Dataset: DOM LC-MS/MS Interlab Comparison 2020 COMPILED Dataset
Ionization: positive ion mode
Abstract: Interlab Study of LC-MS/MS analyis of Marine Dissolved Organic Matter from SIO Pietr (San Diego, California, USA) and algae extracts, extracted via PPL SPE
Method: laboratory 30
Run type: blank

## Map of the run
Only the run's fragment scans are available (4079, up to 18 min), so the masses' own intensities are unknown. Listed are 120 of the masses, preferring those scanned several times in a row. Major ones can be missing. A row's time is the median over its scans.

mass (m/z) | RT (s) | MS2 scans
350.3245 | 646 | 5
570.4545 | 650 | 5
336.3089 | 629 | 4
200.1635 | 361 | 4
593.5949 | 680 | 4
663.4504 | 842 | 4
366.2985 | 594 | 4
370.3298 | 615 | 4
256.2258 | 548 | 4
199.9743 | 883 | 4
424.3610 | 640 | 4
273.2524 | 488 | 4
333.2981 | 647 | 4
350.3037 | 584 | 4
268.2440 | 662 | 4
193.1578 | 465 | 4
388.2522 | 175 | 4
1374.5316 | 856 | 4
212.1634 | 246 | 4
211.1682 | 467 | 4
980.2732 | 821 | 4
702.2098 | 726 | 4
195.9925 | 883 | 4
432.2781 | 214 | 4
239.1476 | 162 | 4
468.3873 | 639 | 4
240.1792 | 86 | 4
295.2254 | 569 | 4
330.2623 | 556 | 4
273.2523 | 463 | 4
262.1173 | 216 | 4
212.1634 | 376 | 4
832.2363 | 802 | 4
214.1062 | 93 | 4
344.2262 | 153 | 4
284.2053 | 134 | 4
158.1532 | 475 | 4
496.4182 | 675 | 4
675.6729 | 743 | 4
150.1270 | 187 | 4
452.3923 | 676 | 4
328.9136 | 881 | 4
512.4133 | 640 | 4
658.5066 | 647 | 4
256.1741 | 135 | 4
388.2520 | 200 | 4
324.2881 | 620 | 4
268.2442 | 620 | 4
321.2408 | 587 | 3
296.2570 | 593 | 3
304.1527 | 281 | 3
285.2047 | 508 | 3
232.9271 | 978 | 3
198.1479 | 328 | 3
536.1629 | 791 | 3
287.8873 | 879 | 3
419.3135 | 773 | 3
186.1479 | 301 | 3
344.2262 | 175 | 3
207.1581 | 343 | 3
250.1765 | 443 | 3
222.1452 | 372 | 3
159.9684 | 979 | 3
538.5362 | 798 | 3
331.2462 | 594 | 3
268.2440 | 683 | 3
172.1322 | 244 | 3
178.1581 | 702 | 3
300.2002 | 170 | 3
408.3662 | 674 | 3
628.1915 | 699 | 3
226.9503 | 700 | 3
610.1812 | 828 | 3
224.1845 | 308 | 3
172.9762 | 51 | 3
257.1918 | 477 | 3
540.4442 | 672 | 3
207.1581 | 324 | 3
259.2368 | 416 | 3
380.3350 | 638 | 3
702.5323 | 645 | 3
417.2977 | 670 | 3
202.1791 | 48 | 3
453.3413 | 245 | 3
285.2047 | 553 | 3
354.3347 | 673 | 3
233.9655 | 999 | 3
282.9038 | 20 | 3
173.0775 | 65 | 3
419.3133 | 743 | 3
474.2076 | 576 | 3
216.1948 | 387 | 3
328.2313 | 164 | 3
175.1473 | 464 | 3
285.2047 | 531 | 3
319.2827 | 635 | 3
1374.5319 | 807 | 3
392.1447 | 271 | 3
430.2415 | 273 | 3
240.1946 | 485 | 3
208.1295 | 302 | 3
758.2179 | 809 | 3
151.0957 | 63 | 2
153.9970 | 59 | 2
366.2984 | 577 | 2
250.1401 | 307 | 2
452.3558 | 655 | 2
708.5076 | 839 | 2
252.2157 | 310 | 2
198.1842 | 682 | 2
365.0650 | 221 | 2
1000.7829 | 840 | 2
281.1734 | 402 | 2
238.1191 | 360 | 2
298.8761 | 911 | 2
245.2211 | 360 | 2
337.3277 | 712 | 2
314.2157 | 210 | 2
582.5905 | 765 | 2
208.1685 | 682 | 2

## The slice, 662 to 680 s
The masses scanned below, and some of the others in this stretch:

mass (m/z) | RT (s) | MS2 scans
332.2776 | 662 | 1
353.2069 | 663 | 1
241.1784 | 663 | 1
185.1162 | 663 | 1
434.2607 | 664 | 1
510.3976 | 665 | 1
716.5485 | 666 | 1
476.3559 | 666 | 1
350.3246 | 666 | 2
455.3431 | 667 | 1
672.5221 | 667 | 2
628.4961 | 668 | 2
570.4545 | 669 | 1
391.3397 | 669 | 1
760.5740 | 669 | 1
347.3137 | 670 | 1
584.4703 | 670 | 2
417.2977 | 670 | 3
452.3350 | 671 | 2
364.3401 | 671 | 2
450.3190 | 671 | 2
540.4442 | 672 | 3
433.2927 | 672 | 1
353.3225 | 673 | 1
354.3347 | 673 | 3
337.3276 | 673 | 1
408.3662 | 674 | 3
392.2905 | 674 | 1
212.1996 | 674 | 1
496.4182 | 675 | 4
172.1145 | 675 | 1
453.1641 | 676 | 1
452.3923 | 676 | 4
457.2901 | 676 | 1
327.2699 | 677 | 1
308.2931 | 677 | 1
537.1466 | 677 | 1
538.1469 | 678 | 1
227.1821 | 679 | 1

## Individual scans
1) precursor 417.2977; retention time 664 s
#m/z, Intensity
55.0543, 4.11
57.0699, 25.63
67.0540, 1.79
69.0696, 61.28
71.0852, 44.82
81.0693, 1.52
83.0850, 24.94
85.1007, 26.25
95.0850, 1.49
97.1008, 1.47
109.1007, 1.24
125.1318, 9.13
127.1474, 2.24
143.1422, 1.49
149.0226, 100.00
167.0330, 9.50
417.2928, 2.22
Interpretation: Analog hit: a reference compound | CC(CC(=O)OCC=CCO)C1CCC2C3CCC4CC(O)CCC4(C)C3CCC12C | [M+H]+ | delta -16.0313 | -CH4. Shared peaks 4, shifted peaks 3. Likely C26H40O4, observed as [M+H]+. The scaffold is a hypothesis.
Peak assignments:
m/z 55.0543 C4H7+
m/z 57.0699 C4H9+
m/z 69.0696 C5H9+
m/z 71.0852 C5H11+
m/z 83.0850 C6H11+
m/z 85.1007 C6H13+
m/z 125.1318 C9H17+
m/z 127.1474 C9H19+
m/z 149.0226 C8H5O3+
m/z 167.0330 C8H7O4+
m/z 417.2928 C26H41O4+ (precursor)

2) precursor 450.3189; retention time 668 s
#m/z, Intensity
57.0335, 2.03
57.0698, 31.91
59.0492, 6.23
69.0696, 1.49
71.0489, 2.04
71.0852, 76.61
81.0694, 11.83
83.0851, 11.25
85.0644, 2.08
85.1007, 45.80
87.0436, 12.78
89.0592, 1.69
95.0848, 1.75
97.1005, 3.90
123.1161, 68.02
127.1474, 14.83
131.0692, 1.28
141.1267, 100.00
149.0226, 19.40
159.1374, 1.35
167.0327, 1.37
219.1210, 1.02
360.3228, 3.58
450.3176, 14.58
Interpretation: Ion formula C26H44NO5+; adduct and structure open.
Peak assignments:
m/z 57.0698 C4H9+
m/z 59.0492 C3H7O+
m/z 71.0852 C5H11+
m/z 81.0694 C6H9+
m/z 83.0851 C6H11+
m/z 85.1007 C6H13+
m/z 87.0436 C4H7O2+
m/z 123.1161 C9H15+
m/z 127.1474 C9H19+
m/z 141.1267 C9H17O+
m/z 149.0226 C8H5O3+
m/z 450.3176 C26H44NO5+ (precursor)

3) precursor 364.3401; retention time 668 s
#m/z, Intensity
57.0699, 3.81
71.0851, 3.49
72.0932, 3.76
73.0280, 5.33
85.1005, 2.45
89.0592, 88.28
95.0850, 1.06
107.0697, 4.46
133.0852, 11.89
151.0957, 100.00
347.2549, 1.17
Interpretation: Tentatively 2-[2-(2-tetradecoxyethoxy)ethoxy]ethanol, CCCCCCCCCCCCCCOCCOCCOCCO or a related isomer (C20H42O4, [M+NH4]+).
Peak assignments:
m/z 73.0280 C3H5O2+
m/z 107.0697 C4H11O3+
m/z 151.0957 C6H15O4+

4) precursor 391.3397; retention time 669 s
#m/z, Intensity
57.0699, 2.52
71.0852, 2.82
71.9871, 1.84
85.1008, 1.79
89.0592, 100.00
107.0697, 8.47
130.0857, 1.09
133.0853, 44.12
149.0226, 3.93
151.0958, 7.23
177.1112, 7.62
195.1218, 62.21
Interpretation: Likely 2-[2-[2-(2-tetradecoxyethoxy)ethoxy]ethoxy]ethanol, CCCCCCCCCCCCCCOCCOCCOCCOCCO or a close isomer (C22H46O5, [M+H]+).
Peak assignments:
m/z 107.0697 C4H11O3+
m/z 151.0958 C6H15O4+
m/z 195.1218 C8H19O5+

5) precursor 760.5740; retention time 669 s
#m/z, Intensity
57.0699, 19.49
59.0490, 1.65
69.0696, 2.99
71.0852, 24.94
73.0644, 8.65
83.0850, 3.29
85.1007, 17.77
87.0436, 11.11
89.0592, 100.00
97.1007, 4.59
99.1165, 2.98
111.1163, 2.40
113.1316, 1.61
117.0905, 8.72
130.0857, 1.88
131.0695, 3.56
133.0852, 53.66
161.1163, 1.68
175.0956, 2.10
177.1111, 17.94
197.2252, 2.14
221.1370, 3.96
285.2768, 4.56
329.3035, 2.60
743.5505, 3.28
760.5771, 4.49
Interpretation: Tentatively CCCCCCCCCCCCCCOCCOCCOCCOCCOCCOCCOCCOCCOCCOCCOCCOCCO or a related isomer (C38H78O13, [M+NH4]+).
Peak assignments:
m/z 57.0699 C4H9+
m/z 71.0852 C5H11+
m/z 73.0644 C4H9O+
m/z 85.1007 C6H13+
m/z 87.0436 C4H7O2+
m/z 89.0592 C4H9O2+
m/z 97.1007 C7H13+
m/z 117.0905 C6H13O2+
m/z 133.0852 C6H13O3+
m/z 177.1111 C8H17O4+
m/z 285.2768 C18H37O2+
m/z 760.5771 C38H82NO13+ (precursor)

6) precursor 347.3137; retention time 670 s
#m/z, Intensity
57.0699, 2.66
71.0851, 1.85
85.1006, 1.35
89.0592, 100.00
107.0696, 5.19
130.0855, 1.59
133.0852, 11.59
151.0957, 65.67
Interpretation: Appears at about the same time as scan 3, and together they fit one molecule, C20H42O4, as [M+NH4]+ there and [M+H]+ here. Likely 2-[2-(2-tetradecoxyethoxy)ethoxy]ethanol, CCCCCCCCCCCCCCOCCOCCOCCO or a close isomer (C20H42O4, [M+H]+). Class: Organooxygen compounds.
Peak assignments:
m/z 107.0696 C4H11O3+
m/z 151.0957 C6H15O4+

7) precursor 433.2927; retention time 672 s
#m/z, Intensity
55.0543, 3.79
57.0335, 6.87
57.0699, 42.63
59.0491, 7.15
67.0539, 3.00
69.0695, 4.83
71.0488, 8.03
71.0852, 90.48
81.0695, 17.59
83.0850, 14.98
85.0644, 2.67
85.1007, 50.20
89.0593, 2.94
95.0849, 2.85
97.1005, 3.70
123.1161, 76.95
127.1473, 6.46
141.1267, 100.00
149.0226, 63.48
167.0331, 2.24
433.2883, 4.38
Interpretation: Level 3: related to the [M+H]+ ion of Bis(3,5,5-trimethylhexyl) phthalate, CC(CCOC(=O)c1ccccc1C(=O)OCCC(C)CC(C)(C)C)CC(C)(C)C, with +O -H2 (+13.9793 Da). 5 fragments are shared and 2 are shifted. So [M+H]+ of C26H40O5. The link is tentative.
Peak assignments:
m/z 57.0335 C3H5O+
m/z 57.0699 C4H9+
m/z 71.0488 C4H7O+
m/z 71.0852 C5H11+
m/z 85.0644 C5H9O+
m/z 85.1007 C6H13+
m/z 127.1473 C9H19+
m/z 141.1267 C9H17O+
m/z 149.0226 C8H5O3+
m/z 167.0331 C8H7O4+
m/z 433.2883 C26H41O5+ (precursor)

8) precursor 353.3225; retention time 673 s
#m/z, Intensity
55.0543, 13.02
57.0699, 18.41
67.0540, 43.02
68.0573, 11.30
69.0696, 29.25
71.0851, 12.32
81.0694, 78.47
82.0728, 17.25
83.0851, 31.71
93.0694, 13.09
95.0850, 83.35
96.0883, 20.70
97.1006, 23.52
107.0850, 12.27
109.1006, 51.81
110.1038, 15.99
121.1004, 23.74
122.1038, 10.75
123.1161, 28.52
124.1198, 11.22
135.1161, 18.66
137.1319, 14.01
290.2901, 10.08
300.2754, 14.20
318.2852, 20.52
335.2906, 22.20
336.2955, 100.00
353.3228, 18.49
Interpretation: Ion formula C22H42NO2+; adduct and structure open. What was isolated is the M+1 isotope of that ion.

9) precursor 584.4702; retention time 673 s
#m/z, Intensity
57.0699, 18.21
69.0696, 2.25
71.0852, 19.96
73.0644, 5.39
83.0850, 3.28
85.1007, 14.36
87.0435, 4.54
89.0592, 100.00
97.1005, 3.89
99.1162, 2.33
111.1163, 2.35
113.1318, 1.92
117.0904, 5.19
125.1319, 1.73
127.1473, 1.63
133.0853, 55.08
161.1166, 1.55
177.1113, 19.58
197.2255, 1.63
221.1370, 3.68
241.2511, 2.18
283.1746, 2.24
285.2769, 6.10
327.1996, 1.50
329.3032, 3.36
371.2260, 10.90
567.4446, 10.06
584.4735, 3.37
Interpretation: Tentatively CCCCCCCCCCCCCCOCCOCCOCCOCCOCCOCCOCCOCCO or a related isomer (C30H62O9, [M+NH4]+).
Peak assignments:
m/z 57.0699 C4H9+
m/z 71.0852 C5H11+
m/z 73.0644 C4H9O+
m/z 85.1007 C6H13+
m/z 87.0435 C4H7O2+
m/z 89.0592 C4H9O2+
m/z 117.0904 C6H13O2+
m/z 133.0853 C6H13O3+
m/z 177.1113 C8H17O4+
m/z 285.2769 C18H37O2+
m/z 371.2260 C16H35O9+
m/z 567.4446 C30H63O9+ (NH3 lost)
m/z 584.4735 C30H66NO9+ (precursor)

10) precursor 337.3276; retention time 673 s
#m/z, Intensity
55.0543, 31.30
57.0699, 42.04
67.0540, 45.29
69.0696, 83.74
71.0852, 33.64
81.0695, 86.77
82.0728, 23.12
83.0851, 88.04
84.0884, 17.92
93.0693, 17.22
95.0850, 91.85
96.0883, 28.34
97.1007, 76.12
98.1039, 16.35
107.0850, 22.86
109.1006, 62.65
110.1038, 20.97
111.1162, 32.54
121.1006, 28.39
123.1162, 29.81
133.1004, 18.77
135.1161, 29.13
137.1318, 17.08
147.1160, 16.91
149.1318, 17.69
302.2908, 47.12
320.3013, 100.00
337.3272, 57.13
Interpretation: Ion formula C22H42NO+; adduct and structure open. What was isolated is the M+1 isotope of that ion.

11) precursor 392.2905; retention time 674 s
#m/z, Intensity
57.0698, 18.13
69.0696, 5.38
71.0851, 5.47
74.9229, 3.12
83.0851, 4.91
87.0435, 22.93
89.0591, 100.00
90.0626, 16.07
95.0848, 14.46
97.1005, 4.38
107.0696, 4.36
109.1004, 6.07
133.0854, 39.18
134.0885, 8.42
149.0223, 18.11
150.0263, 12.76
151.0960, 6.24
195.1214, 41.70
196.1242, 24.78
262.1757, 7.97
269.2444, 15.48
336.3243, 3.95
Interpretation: Small ions: 151.0960 C6H15O4+, 149.0223 C8H5O3+, 133.0854 C6H13O3+, 109.1004 C8H13+, 95.0848 C7H11+, 89.0591 C4H9O2+, 87.0435 C4H7O2+, 71.0851 C5H11+, 69.0696 C5H9+, 57.0698 C4H9+. Possible markers: 149.0223 (phthalate), 133.0854 (polyethylene glycol unit), 89.0591 (polyethylene glycol unit).

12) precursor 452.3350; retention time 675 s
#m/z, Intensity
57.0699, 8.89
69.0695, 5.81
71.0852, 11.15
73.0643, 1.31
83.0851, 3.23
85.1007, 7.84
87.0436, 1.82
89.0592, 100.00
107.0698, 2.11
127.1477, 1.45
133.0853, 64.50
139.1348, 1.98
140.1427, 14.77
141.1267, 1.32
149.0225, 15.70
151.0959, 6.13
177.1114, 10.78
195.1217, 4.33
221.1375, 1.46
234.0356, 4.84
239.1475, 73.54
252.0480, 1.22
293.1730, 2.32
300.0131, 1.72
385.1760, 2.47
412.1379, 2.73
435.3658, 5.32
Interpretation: Ion C26H46NO5+, likely [M+NH4]+ of C26H42O5; structure open. This ion alone may not settle the call.
Peak assignments:
m/z 57.0699 C4H9+
m/z 69.0695 C5H9+
m/z 71.0852 C5H11+
m/z 85.1007 C6H13+
m/z 149.0225 C8H5O3+
m/z 151.0959 C6H15O4+
m/z 195.1217 C8H19O5+

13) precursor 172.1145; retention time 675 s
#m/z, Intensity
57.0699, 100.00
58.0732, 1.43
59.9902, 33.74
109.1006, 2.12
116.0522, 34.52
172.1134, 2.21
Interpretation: Ion C9H18NS+, likely [M+H]+ of C9H17NS; structure open.
Chance of each structure for C9H17NS [M+H]+:
15% 1-isothiocyanato-2,4,4-trimethylpentane, CC(CN=C=S)CC(C)(C)C
7% CC(C)CCCCCN=C=S (in silico)
5% 1-isothiocyanatooctane, CCCCCCCCN=C=S
73% other
Peak assignments:
m/z 57.0699 C4H9+
m/z 59.9902 CH2NS+
m/z 116.0522 C5H10NS+ (C4H8 lost)
m/z 172.1134 C9H18NS+ (precursor)

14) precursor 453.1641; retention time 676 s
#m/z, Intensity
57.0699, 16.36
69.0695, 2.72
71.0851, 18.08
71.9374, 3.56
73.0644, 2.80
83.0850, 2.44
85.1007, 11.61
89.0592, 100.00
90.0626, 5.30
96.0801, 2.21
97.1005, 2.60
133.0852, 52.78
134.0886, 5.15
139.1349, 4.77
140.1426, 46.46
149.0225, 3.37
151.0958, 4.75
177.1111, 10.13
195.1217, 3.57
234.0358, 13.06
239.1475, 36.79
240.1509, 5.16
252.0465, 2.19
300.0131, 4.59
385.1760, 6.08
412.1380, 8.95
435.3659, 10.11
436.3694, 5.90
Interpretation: Small ions: 140.1426 C9H18N+, 133.0852 C6H13O3+, 89.0592 C4H9O2+, 85.1007 C6H13+, 71.0851 C5H11+, 57.0699 C4H9+. Possible markers: 133.0852 (polyethylene glycol unit), 89.0592 (polyethylene glycol unit). Candidate ion formulas, none certain: C19H30N2NaO7S+ 0.19; C24H25N2O7+ 0.12.

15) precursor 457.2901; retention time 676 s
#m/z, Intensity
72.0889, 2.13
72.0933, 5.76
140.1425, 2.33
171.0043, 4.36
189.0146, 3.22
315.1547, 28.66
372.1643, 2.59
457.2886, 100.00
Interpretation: Ion C26H42NaO5+, likely [M+Na]+ of C26H42O5; structure open.
Chance of each structure for C26H42O5 [M+Na]+:
11% CCCCCCCCCOC(=O)c1ccccc1C(=O)OCC(CCCC)CCOC
7% CCCCCCCCCOC(=O)c1ccccc1C(=O)OCCCCCCCCCO (in silico)
82% other
Peak assignments:
m/z 189.0146 C8H6NaO4+
m/z 315.1547 C17H24NaO4+
m/z 457.2886 C26H42NaO5+ (precursor)

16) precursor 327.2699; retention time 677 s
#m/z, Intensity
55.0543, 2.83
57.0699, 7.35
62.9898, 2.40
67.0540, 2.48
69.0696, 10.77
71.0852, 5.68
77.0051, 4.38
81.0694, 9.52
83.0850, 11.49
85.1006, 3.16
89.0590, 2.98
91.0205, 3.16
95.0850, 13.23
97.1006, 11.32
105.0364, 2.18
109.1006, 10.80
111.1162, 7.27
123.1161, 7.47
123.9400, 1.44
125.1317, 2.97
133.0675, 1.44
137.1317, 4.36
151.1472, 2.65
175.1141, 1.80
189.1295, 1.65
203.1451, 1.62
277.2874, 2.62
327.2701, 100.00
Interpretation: Tentative composition C20H39OS+.
Peak assignments:
m/z 55.0543 C4H7+
m/z 57.0699 C4H9+
m/z 62.9898 CH3OS+
m/z 67.0540 C5H7+
m/z 69.0696 C5H9+
m/z 71.0852 C5H11+
m/z 77.0051 C2H5OS+
m/z 81.0694 C6H9+
m/z 83.0850 C6H11+
m/z 85.1006 C6H13+
m/z 91.0205 C3H7OS+
m/z 95.0850 C7H11+
m/z 97.1006 C7H13+
m/z 105.0364 C4H9OS+
m/z 109.1006 C8H13+
m/z 111.1162 C8H15+
m/z 123.1161 C9H15+
m/z 125.1317 C9H17+
m/z 133.0675 C6H13OS+
m/z 137.1317 C10H17+
m/z 151.1472 C11H19+
m/z 175.1141 C9H19OS+
m/z 189.1295 C10H21OS+
m/z 203.1451 C11H23OS+
m/z 277.2874 C20H37+ (H2OS lost)
m/z 327.2701 C20H39OS+ (precursor)

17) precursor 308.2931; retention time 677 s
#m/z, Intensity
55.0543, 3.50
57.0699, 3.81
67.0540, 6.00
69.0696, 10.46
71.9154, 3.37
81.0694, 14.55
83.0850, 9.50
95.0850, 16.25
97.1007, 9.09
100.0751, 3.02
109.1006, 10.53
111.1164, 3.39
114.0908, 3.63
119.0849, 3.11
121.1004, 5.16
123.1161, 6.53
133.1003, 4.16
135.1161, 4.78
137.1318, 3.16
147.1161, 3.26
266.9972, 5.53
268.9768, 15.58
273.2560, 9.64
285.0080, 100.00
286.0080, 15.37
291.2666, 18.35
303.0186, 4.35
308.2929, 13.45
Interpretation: Reads as siloxane background ion.

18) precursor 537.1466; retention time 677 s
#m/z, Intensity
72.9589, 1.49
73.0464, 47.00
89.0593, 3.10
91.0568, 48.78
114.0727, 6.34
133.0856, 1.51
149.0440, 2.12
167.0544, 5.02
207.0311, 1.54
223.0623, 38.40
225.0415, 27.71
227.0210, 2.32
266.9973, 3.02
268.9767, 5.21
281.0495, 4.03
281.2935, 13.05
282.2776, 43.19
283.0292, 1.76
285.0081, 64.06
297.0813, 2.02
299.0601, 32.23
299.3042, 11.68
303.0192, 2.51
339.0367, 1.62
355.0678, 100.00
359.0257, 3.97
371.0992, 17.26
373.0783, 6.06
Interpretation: Reads as siloxane background ion.

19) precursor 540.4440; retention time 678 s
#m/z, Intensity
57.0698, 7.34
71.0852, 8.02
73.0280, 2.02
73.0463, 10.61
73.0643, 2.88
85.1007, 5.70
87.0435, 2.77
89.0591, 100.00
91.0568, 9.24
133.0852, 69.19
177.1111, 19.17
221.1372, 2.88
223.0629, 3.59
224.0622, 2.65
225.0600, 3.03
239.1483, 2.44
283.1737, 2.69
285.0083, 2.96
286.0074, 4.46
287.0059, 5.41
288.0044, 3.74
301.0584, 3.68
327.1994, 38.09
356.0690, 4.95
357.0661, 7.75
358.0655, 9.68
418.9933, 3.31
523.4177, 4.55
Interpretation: Tentatively CCCCCCCCCCCCCCOCCOCCOCCOCCOCCOCCOCCO or a related isomer (C28H58O8, [M+NH4]+).
Peak assignments:
m/z 57.0698 C4H9+
m/z 71.0852 C5H11+
m/z 85.1007 C6H13+
m/z 327.1994 C14H31O8+
m/z 523.4177 C28H59O8+ (NH3 lost)

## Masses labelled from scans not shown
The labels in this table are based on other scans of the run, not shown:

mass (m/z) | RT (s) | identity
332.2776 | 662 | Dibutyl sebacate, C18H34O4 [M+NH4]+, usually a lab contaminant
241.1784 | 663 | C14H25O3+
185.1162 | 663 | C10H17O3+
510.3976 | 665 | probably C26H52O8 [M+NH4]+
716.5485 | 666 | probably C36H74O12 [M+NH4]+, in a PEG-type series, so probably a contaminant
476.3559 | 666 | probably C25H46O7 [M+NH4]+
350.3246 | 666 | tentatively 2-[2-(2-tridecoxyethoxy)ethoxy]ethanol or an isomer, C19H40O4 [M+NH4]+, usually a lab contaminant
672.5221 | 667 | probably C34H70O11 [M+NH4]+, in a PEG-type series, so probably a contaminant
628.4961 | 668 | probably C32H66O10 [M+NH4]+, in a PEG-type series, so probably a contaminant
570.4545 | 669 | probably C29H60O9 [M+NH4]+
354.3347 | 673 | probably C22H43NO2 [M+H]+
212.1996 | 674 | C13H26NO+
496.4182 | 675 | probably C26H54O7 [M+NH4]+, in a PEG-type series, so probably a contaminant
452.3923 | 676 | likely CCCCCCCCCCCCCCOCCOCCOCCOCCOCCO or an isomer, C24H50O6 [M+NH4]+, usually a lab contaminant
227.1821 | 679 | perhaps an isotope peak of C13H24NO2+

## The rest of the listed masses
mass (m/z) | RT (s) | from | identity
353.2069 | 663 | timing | probably [M+K]+ of the molecule that gives 332.2776 (Dibutyl sebacate), usually a lab contaminant
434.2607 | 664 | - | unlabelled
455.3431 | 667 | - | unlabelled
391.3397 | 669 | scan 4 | likely 2-[2-[2-(2-tetradecoxyethoxy)ethoxy]ethoxy]ethanol or an isomer, C22H46O5 [M+H]+, usually a lab contaminant
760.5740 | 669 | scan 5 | tentatively CCCCCCCCCCCCCCOCCOCCOCCOCCOCCOCCOCCOCCOCCOCCOCCOCCO or an isomer, C38H78O13 [M+NH4]+, usually a lab contaminant
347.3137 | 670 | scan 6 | likely 2-[2-(2-tetradecoxyethoxy)ethoxy]ethanol or an isomer, C20H42O4 [M+H]+, usually a lab contaminant
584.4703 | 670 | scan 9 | tentatively CCCCCCCCCCCCCCOCCOCCOCCOCCOCCOCCOCCOCCO or an isomer, C30H62O9 [M+NH4]+, usually a lab contaminant
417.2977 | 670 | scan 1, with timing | probably [M+H-H2O]+ of the molecule that gives 452.3350 (C26H42O5)
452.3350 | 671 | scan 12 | probably C26H42O5 [M+NH4]+
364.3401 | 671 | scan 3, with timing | probably [M+NH4]+ of the molecule that gives 347.3137 (likely 2-[2-(2-tetradecoxyethoxy)ethoxy]ethanol or an isomer), usually a lab contaminant
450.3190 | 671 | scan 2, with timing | probably [M+NH4]+ of the molecule that gives 433.2927 (C26H40O5)
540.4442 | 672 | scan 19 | tentatively CCCCCCCCCCCCCCOCCOCCOCCOCCOCCOCCOCCO or an isomer, C28H58O8 [M+NH4]+, usually a lab contaminant
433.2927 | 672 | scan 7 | probably C26H40O5 [M+H]+
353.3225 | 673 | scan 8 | perhaps an isotope peak of C22H42NO2+
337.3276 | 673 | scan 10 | perhaps an isotope peak of C22H42NO+
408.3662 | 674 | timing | probably [M+NH4]+ of the molecule that gives 391.3397 (C22H46O5), usually a lab contaminant
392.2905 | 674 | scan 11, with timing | probably [M+K]+ of the molecule that gives 354.3347 (C22H43NO2)
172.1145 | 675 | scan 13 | probably C9H17NS [M+H]+
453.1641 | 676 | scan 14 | unlabelled
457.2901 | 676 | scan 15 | probably C26H42O5 [M+Na]+
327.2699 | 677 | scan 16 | tentatively C20H39OS+
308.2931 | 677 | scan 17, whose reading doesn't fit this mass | unlabelled
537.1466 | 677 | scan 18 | probably a siloxane background ion
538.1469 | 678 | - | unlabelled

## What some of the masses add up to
- At 662 s, 2 masses probably come from one molecule, Dibutyl sebacate (C18H34O4), usually a lab contaminant: 332.2776 [M+NH4]+ and 353.2069 [M+K]+.
- At 669 s, 2 masses probably come from one molecule, likely 2-[2-[2-(2-tetradecoxyethoxy)ethoxy]ethoxy]ethanol or an isomer (C22H46O5), usually a lab contaminant: 391.3397 [M+H]+ and 408.3662 [M+NH4]+.
- At 670 s, 2 masses probably come from one molecule, likely 2-[2-(2-tetradecoxyethoxy)ethoxy]ethanol or an isomer (C20H42O4), usually a lab contaminant: 347.3137 [M+H]+ and 364.3401 [M+NH4]+.
- At 671 s, 2 masses probably come from one molecule, C26H42O5: 452.3350 [M+NH4]+ and 417.2977 [M+H-H2O]+.
- At 672 s, 2 masses probably come from one molecule, C26H40O5: 433.2927 [M+H]+ and 450.3190 [M+NH4]+.
- At 673 s, 2 masses probably come from one molecule, C22H43NO2: 354.3347 [M+H]+ and 392.2905 [M+K]+.